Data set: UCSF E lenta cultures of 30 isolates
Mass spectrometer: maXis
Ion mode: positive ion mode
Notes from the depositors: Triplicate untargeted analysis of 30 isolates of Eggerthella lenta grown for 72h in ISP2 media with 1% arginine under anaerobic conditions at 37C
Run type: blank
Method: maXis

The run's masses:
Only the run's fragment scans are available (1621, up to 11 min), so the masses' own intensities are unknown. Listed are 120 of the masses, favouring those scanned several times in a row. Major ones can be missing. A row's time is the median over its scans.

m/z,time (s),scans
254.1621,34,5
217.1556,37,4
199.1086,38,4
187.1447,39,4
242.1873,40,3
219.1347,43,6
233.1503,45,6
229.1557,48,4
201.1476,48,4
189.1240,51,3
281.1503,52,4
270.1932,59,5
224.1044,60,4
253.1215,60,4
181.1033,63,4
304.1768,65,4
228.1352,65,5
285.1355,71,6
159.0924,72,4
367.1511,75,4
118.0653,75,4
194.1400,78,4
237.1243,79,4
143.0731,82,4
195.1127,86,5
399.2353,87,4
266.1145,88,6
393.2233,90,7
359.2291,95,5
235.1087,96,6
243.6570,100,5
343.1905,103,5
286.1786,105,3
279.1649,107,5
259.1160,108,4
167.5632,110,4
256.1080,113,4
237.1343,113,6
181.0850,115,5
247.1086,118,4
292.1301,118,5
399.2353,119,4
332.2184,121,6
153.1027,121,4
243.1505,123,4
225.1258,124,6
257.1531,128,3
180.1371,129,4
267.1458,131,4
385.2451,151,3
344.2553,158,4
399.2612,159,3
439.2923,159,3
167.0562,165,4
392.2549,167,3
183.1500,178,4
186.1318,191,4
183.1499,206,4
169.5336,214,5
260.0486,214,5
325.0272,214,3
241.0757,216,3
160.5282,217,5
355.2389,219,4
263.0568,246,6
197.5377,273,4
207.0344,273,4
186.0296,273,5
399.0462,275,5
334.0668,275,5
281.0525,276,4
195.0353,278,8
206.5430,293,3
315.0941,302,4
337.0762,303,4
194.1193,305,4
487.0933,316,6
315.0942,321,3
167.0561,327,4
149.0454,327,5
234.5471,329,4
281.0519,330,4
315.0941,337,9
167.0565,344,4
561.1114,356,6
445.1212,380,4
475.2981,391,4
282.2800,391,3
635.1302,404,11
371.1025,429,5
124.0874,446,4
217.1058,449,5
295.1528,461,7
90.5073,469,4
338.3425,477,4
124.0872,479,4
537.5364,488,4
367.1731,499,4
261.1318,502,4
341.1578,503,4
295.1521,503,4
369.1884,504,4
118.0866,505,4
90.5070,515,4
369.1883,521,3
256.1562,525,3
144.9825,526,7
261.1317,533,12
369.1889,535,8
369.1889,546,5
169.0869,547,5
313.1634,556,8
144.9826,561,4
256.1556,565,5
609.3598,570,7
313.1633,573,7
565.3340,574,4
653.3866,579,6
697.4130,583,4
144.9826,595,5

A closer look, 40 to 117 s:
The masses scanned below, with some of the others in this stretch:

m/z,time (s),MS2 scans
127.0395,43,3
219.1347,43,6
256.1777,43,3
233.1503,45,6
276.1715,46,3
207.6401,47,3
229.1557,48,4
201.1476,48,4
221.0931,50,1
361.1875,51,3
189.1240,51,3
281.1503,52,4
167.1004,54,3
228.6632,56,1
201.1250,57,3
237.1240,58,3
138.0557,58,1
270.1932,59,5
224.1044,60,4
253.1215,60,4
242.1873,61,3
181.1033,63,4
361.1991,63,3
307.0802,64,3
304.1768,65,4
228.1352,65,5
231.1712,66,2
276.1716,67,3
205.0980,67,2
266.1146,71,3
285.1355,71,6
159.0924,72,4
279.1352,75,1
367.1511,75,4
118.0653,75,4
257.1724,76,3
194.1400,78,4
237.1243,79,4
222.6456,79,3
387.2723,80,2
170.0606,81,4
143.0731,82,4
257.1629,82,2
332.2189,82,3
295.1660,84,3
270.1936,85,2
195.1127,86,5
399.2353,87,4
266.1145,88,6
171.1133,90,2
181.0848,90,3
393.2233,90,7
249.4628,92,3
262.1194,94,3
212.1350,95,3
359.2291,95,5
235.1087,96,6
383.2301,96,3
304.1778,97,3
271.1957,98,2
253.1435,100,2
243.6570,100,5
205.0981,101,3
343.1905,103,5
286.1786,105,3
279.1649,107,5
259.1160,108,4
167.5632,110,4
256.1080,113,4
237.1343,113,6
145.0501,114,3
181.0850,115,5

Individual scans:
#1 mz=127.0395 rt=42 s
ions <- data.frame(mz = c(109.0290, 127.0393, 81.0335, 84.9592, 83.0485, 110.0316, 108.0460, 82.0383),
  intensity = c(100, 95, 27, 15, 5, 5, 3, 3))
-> Ion formula C6H7O3+; adduct and structure open. Estimated probability 1.00.
Annotated peaks:
- 127.0393 C6H7O3+ precursor
- 109.0290 C6H5O2+
- 83.0485 C5H7O+
- 81.0335 C5H5O+

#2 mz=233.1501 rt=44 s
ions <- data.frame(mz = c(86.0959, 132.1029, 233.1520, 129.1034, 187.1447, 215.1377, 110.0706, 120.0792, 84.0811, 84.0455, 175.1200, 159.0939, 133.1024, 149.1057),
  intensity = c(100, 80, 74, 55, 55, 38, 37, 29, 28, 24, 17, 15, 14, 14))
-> Ion C10H21N2O4+, likely [M+H]+ of C10H20N2O4; structure open. Estimated probability 0.94. Class: Carboxylic acids and derivatives.
Annotated peaks:
- 233.1520 C10H21N2O4+ precursor
- 187.1447 C9H19N2O2+
- 132.1029 C6H14NO2+
- 129.1034 C6H13N2O+
- 86.0959 C5H12N+
- 84.0811 C5H10N+
- 84.0455 C4H6NO+
Structure candidates for C10H20N2O4 [M+H]+, most likely first:
- Threonylleucine, CC(C)CC(NC(=O)C(N)C(C)O)C(=O)O, p=0.06
- Thr-Ile, CCC(C)C(NC(=O)C(N)C(C)O)C(=O)O, p=0.04
- something else, p=0.90

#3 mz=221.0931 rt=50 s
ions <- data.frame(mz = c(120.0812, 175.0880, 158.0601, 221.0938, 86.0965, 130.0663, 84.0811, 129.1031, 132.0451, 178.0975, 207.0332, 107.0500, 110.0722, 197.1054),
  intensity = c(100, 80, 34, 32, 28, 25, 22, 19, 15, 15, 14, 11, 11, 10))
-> Ion C11H13N2O3+, likely [M+H]+ of C11H12N2O3; structure open. Estimated probability 0.86.
Annotated peaks:
- 221.0938 C11H13N2O3+ precursor
- 175.0880 C10H11N2O+
- 158.0601 C10H8NO+
- 132.0451 C8H6NO+
- 130.0663 C9H8N+
- 120.0812 C8H10N+
- 107.0500 C7H7O+
- 84.0811 C5H10N+

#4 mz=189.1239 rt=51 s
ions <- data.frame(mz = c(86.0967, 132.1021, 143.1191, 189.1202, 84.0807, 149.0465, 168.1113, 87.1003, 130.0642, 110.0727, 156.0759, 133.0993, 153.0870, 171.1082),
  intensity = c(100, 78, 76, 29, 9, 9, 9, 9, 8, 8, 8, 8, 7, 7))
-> Ion C8H17N2O3+, likely [M+H]+ of C8H16N2O3; structure open. Estimated probability 0.96. Class: Carboxylic acids and derivatives.
Annotated peaks:
- 143.1191 C7H15N2O+
- 132.1021 C6H14NO2+
- 86.0967 C5H12N+
- 84.0807 C5H10N+
Structure candidates for C8H16N2O3 [M+H]+, most likely first:
- Gly-Leu, CC(C)CC(NC(=O)CN)C(=O)O, p=0.34
- Gly-Ile, CCC(C)C(NC(=O)CN)C(=O)O, p=0.10
- something else, p=0.56

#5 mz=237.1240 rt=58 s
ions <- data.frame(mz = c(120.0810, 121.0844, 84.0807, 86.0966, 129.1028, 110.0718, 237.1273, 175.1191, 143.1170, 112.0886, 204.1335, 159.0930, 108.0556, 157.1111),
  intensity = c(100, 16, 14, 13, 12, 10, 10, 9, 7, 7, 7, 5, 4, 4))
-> Ion C12H17N2O3+, likely [M+H]+ of C12H16N2O3; structure open. Estimated probability 0.92. Class: Carboxylic acids and derivatives.
Annotated peaks:
- 159.0930 C10H11N2+
- 129.1028 C6H13N2O+
- 120.0810 C8H10N+
- 86.0966 C5H12N+
- 84.0807 C5H10N+

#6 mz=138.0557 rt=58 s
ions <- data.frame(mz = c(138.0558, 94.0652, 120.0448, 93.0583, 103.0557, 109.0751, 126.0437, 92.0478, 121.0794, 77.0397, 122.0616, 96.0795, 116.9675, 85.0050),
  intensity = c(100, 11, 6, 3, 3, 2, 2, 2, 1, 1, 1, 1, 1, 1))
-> Ion formula C7H8NO2+; adduct and structure open. Estimated probability 1.00.
Annotated peaks:
- 138.0558 C7H8NO2+ precursor
- 120.0448 C7H6NO+
- 94.0652 C6H8N+
- 93.0583 C6H7N+•
- 77.0397 C6H5+

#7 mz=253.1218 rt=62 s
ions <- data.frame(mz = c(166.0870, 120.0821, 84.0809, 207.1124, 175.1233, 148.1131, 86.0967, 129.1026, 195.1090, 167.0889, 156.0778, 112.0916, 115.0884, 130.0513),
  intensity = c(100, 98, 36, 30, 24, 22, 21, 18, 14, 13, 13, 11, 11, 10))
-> Low-mass fragments fit 148.1131 C10H14N+, 120.0821 C8H10N+, 86.0967 C5H12N+, 84.0809 C5H10N+.

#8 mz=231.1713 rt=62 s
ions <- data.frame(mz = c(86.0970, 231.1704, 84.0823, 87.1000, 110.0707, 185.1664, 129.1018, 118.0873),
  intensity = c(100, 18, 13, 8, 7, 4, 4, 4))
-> Ion C11H23N2O3+, likely [M+H]+ of C11H22N2O3; structure open. Estimated probability 0.98. Class: Carboxylic acids and derivatives.
Annotated peaks:
- 231.1704 C11H23N2O3+ precursor
- 185.1664 C10H21N2O+
- 129.1018 C6H13N2O+
- 86.0970 C5H12N+
Structure candidates for C11H22N2O3 [M+H]+, most likely first:
- CCCCNCC(=O)NC(C(=O)O)C(C)C, p=0.06
- Leucylvaline, CC(C)CC(N)C(=O)NC(C(=O)O)C(C)C, p=0.04
- something else, p=0.90

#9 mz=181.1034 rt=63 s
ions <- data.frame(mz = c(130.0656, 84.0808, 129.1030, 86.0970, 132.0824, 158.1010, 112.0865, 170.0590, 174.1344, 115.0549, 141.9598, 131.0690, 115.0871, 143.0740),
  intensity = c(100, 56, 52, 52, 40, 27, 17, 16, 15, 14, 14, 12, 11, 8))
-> Low-mass fragments fit 115.0549 C9H7+.

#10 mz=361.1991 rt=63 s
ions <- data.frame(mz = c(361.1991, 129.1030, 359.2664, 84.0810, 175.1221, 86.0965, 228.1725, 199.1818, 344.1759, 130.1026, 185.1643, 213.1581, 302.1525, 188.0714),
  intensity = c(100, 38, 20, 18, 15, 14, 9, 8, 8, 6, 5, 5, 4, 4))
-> Tentative composition C17H25N6O3+. Estimated probability 0.51.
Annotated peaks:
- 361.1991 C17H25N6O3+ precursor
- 302.1525 C16H20N3O3+
- 188.0714 C11H10NO2+
- 129.1030 C6H13N2O+
- 86.0965 C5H12N+
- 84.0810 C5H10N+
Structure candidates for C17H24N6O3 [M+H]+, most likely first:
- N=C(N)NCCCC(N)C(=O)NC(Cc1c[nH]c2ccccc12)C(=O)O, p=0.43
- something else, p=0.57

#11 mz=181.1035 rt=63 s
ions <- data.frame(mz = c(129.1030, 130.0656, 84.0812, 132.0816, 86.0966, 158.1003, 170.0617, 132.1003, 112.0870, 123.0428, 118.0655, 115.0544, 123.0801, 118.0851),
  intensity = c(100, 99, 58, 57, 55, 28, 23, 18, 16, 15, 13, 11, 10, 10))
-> Unassigned.

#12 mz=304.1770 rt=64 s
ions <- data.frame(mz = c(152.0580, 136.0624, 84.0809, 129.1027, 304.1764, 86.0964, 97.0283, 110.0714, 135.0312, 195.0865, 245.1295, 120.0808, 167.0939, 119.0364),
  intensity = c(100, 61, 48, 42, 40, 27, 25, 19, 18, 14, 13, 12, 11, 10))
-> Tentative composition C14H26NO6+. This spectrum alone may not be enough to confirm it.

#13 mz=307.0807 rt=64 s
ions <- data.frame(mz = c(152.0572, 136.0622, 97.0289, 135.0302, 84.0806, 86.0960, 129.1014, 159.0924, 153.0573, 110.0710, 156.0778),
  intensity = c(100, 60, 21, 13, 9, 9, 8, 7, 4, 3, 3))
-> Low-mass fragments fit 159.0924 C10H11N2+, 86.0960 C5H12N+, 84.0806 C5H10N+.

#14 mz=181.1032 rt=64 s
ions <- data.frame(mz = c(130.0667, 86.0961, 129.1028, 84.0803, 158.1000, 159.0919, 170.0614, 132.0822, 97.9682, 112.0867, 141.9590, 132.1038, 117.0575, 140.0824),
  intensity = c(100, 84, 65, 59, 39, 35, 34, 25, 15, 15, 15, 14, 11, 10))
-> No confident match or formula.

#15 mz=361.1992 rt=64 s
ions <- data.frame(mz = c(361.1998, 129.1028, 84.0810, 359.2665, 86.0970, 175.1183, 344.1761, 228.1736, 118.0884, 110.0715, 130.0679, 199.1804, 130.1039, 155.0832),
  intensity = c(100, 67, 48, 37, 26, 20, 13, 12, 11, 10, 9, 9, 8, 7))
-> Tentative composition C17H25N6O3+. Estimated probability 0.51.
Annotated peaks:
- 361.1998 C17H25N6O3+ precursor
- 129.1028 C6H13N2O+
- 110.0715 C5H8N3+
- 86.0970 C5H12N+
- 84.0810 C5H10N+
Structure candidates for C17H24N6O3 [M+H]+, most likely first:
- N=C(N)NCCCC(N)C(=O)NC(Cc1c[nH]c2ccccc12)C(=O)O, p=0.43
- something else, p=0.57

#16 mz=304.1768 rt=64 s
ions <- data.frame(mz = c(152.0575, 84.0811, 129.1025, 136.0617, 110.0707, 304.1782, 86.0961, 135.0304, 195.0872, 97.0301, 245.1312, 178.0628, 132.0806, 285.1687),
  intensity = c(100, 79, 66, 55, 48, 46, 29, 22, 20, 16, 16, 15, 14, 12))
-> Low-mass fragments fit 132.0806 C9H10N+, 86.0961 C5H12N+, 84.0811 C5H10N+.

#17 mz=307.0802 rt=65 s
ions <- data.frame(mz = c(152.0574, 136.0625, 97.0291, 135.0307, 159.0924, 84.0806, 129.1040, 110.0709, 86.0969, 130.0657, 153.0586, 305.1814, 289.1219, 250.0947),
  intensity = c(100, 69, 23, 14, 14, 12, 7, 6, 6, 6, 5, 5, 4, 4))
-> Low-mass fragments fit 159.0924 C10H11N2+, 130.0657 C9H8N+, 110.0709 C5H8N3+, 97.0291 C5H5O2+, 86.0969 C5H12N+, 84.0806 C5H10N+.

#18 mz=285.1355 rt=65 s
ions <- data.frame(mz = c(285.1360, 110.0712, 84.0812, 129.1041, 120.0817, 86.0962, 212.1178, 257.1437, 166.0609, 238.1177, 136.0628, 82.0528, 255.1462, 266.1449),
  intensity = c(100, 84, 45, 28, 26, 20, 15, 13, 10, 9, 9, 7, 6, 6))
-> [M+H]+ of C15H16N4O2; a weak lead is CYCLO(-HIS-PHE), O=C1NC(Cc2cnc[nH]2)C(=O)NC1Cc1ccccc1 or something close to it. Estimated probability 0.55. Class: Carboxylic acids and derivatives. A better scan would help confirm this.
Annotated peaks:
- 285.1360 C15H17N4O2+ precursor
- 212.1178 C13H14N3+
- 166.0609 C7H8N3O2+
- 136.0628 C7H8N2O+•
- 120.0817 C8H10N+
- 110.0712 C5H8N3+
- 86.0962 C5H12N+
- 84.0812 C5H10N+

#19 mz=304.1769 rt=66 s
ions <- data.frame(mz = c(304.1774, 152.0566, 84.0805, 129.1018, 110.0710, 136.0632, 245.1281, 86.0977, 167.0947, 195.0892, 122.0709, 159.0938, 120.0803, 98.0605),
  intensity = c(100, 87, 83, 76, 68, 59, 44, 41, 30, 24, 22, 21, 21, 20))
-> [M+H]+ of C15H21N5O2; a weak lead is N=C(N)NCCCC1NC(=O)C(Cc2ccccc2)NC1=O or something close to it. Estimated probability 0.65. Class: Carboxylic acids and derivatives. A better scan would help confirm this.
Annotated peaks:
- 304.1774 C15H22N5O2+ precursor
- 195.0892 C8H11N4O2+
- 167.0947 C9H13NO2+•
- 152.0566 C5H6N5O+
- 129.1018 C6H13N2O+
- 122.0709 C6H8N3+
- 120.0803 C8H10N+
- 110.0710 C5H8N3+
- 98.0605 C5H8NO+
- 86.0977 C5H12N+
- 84.0805 C5H10N+

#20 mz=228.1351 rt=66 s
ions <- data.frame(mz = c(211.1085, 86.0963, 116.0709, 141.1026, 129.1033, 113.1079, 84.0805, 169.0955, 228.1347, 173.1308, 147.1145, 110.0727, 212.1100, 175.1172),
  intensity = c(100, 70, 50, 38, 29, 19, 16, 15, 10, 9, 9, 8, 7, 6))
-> Ion C10H18N3O3+, likely [M+H]+ of C10H17N3O3; structure open. Estimated probability 0.92. Class: Carboxylic acids and derivatives.
Annotated peaks:
- 228.1347 C10H18N3O3+ precursor
- 211.1085 C10H15N2O3+
- 141.1026 C7H13N2O+
- 129.1033 C6H13N2O+
- 116.0709 C5H10NO2+
- 113.1079 C6H13N2+
- 86.0963 C5H12N+
- 84.0805 C5H10N+
Structure candidates for C10H17N3O3 [M+H]+, most likely first:
- CC(C)CC1NC(=O)C(CC(N)=O)NC1=O, p=0.30
- Cordycedipeptide A, CCC(C)C1NC(=O)C(CC(N)=O)NC1=O, p=0.12
- something else, p=0.58

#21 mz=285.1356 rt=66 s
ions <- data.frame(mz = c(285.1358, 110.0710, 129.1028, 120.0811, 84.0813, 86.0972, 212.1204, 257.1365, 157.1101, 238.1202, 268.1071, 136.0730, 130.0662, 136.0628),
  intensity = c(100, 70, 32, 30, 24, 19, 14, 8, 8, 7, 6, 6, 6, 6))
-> [M+H]+ of C15H16N4O2; a weak lead is CYCLO(-HIS-PHE), O=C1NC(Cc2cnc[nH]2)C(=O)NC1Cc1ccccc1 or something close to it. Estimated probability 0.56. Class: Carboxylic acids and derivatives. A better scan would help confirm this.
Annotated peaks:
- 285.1358 C15H17N4O2+ precursor
- 130.0662 C9H8N+
- 120.0811 C8H10N+
- 110.0710 C5H8N3+
- 86.0972 C5H12N+
- 84.0813 C5H10N+

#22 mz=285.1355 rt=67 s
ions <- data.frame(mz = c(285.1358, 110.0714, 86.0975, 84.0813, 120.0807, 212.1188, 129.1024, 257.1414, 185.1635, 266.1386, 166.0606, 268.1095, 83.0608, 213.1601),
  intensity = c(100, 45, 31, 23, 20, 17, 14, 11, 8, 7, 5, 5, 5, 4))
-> [M+H]+ of C15H16N4O2; a weak lead is CYCLO(-HIS-PHE), O=C1NC(Cc2cnc[nH]2)C(=O)NC1Cc1ccccc1 or something close to it. Estimated probability 0.57. Class: Carboxylic acids and derivatives. A better scan would help confirm this.
Annotated peaks:
- 285.1358 C15H17N4O2+ precursor
- 268.1095 C15H14N3O2+
- 257.1414 C14H17N4O+
- 212.1188 C13H14N3+
- 166.0606 C7H8N3O2+
- 120.0807 C8H10N+
- 110.0714 C5H8N3+
- 86.0975 C5H12N+
- 84.0813 C5H10N+
- 83.0608 C4H7N2+

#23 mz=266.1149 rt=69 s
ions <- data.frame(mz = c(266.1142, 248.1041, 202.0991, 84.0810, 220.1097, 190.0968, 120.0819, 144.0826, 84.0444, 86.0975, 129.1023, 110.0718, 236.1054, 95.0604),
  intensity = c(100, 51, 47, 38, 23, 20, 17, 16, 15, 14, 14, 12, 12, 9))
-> Ion C12H16N3O4+, likely [M+H]+ of C12H15N3O4; structure open. Estimated probability 0.84.
Annotated peaks:
- 266.1142 C12H16N3O4+ precursor
- 248.1041 C12H14N3O3+
- 220.1097 C11H14N3O2+
- 202.0991 C11H12N3O+
- 129.1023 C6H13N2O+
- 120.0819 C8H10N+
- 110.0718 C5H8N3+
- 95.0604 C5H7N2+
- 86.0975 C5H12N+
- 84.0810 C5H10N+
- 84.0444 C4H6NO+

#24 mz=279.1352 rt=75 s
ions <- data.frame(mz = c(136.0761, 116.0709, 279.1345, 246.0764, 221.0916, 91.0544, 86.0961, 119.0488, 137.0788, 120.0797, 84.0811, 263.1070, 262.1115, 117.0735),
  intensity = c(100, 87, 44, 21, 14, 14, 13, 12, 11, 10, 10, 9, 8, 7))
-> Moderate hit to tyrosyl-proline, c1cc(CC(N)C(=O)N2CCCC2C(=O)O)ccc1O; C14H18N2O4 as [M+H]+. The formula is firmer than the structure. Compound class: Carboxylic acids and derivatives.
Annotated peaks:
- 279.1345 C14H19N2O4+ precursor
- 136.0761 C8H10NO+
- 119.0488 C8H7O+
- 116.0709 C5H10NO2+
- 91.0544 C7H7+
- 86.0961 C5H12N+
- 84.0811 C5H10N+

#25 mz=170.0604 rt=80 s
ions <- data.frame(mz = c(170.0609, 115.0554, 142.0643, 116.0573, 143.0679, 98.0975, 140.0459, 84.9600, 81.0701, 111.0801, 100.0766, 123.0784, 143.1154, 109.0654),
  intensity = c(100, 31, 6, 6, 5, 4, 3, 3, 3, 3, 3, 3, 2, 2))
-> Ion formula C11H8NO+; adduct and structure open. Estimated probability 0.97.
Annotated peaks:
- 170.0609 C11H8NO+ precursor
- 115.0554 C9H7+

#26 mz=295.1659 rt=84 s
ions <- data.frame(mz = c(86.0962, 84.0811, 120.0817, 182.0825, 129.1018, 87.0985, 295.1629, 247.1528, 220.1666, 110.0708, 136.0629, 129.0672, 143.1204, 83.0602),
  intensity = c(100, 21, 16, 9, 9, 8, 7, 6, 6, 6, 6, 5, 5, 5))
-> Ion C15H23N2O4+, likely [M+H]+ of C15H22N2O4; structure open. Estimated probability 0.97. Class: Carboxylic acids and derivatives.
Annotated peaks:
- 295.1629 C15H23N2O4+ precursor
- 182.0825 C9H12NO3+
- 129.1018 C6H13N2O+
- 129.0672 C5H9N2O2+
- 120.0817 C8H10N+
- 86.0962 C5H12N+
- 84.0811 C5H10N+
- 83.0602 C4H7N2+
Structure candidates for C15H22N2O4 [M+H]+, most likely first:
- H-Leu-Tyr-OH, CC(C)CC(N)C(=O)NC(Cc1ccc(O)cc1)C(=O)O, p=0.20
- Ile-Tyr, CCC(C)C(N)C(=O)NC(Cc1ccc(O)cc1)C(=O)O, p=0.05
- something else, p=0.75

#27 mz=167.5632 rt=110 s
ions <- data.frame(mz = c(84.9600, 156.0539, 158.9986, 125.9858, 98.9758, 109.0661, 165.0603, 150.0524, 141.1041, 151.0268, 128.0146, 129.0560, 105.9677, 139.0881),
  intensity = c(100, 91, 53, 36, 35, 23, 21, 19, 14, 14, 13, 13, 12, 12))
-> No confident match or formula.

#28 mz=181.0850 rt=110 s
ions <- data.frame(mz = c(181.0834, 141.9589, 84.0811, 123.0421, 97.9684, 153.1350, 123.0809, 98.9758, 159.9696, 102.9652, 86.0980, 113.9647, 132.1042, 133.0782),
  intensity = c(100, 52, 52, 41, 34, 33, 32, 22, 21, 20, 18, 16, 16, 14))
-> Unassigned.

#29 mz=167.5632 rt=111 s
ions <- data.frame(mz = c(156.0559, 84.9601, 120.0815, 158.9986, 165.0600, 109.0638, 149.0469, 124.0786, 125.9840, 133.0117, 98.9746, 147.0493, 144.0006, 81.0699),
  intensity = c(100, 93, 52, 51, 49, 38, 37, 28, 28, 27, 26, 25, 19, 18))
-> No confident match or formula.

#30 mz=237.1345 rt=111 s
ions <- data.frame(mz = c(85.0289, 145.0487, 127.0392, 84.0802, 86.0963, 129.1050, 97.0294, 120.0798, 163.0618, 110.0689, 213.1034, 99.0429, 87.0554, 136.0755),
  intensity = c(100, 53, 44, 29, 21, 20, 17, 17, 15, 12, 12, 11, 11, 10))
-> Low-mass fragments fit 87.0554 C3H7N2O+, 86.0963 C5H12N+, 84.0802 C5H10N+.

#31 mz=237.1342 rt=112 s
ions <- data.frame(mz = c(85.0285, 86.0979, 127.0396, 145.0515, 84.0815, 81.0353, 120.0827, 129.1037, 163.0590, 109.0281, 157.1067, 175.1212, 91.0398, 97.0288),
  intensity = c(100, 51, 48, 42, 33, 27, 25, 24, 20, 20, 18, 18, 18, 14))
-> Low-mass fragments fit 129.1037 C6H13N2O+, 91.0398 C3H7O3+, 84.0815 C5H10N+.

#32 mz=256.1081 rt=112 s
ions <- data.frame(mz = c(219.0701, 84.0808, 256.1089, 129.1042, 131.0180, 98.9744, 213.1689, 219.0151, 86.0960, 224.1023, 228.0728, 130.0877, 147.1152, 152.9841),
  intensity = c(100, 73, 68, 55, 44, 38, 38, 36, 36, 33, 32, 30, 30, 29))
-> Tentative composition C14H14N3O2+. Possibly formed in the source. Much of the strong signal is not assigned to this ion.

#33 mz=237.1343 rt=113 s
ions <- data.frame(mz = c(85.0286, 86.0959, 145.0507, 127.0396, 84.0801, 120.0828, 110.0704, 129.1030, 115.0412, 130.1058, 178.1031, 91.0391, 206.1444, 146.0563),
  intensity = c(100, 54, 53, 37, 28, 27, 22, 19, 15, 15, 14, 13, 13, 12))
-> Low-mass fragments fit 129.1030 C6H13N2O+, 91.0391 C3H7O3+, 86.0959 C5H12N+, 84.0801 C5H10N+.

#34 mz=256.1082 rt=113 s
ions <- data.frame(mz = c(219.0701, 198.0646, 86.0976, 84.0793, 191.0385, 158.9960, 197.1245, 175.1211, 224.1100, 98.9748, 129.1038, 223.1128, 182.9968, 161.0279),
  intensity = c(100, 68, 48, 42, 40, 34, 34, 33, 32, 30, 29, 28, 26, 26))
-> Low-mass fragments fit 86.0976 C5H12N+.

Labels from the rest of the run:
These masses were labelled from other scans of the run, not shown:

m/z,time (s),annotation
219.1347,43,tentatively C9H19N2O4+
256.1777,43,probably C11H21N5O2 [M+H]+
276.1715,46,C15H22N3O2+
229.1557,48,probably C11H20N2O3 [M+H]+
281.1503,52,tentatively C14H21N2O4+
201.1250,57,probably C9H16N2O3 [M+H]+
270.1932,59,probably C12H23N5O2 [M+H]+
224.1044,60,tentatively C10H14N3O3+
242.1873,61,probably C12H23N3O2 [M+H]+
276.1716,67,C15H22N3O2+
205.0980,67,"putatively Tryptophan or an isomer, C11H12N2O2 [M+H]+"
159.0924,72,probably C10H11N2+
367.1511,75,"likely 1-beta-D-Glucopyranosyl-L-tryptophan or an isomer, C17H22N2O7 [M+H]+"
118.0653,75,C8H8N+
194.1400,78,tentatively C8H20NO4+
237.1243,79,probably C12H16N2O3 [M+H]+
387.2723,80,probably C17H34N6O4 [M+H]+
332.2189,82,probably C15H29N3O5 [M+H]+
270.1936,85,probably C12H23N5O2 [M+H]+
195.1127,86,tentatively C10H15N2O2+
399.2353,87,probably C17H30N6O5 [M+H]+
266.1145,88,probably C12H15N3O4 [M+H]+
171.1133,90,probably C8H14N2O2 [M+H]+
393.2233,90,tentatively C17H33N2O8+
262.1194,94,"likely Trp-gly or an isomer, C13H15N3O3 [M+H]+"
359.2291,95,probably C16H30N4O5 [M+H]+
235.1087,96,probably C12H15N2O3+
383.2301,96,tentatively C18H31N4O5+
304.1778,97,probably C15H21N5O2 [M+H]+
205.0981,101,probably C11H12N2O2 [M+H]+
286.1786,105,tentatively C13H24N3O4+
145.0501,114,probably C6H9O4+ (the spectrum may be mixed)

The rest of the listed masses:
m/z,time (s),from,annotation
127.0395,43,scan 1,C6H7O3+
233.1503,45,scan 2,probably C10H20N2O4 [M+H]+
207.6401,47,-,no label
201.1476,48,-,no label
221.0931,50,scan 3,probably C11H12N2O3 [M+H]+
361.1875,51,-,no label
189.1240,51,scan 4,probably C8H16N2O3 [M+H]+
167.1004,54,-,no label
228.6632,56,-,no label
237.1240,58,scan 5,probably C12H16N2O3 [M+H]+
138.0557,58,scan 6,C7H8NO2+
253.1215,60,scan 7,no label
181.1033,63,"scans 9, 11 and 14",no label
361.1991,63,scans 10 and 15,tentatively C17H25N6O3+
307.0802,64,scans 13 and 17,no label
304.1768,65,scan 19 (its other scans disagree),"tentatively N=C(N)NCCCC1NC(=O)C(Cc2ccccc2)NC1=O or an isomer, C15H21N5O2 [M+H]+"
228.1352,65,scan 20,probably C10H17N3O3 [M+H]+
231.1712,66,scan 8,probably C11H22N2O3 [M+H]+
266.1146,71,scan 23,probably C12H15N3O4 [M+H]+
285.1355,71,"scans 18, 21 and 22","tentatively CYCLO(-HIS-PHE) or an isomer, C15H16N4O2 [M+H]+"
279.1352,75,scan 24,"tentatively tyrosyl-proline or an isomer, C14H18N2O4 [M+H]+"
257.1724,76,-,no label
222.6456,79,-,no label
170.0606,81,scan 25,C11H8NO+
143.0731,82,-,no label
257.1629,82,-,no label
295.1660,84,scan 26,probably C15H22N2O4 [M+H]+
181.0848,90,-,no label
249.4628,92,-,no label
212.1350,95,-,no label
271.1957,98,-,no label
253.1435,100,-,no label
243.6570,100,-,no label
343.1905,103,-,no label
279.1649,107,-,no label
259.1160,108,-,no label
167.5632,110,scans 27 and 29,no label
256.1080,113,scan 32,tentatively C14H14N3O2+ (the spectrum may be mixed)
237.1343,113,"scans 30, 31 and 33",no label
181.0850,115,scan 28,no label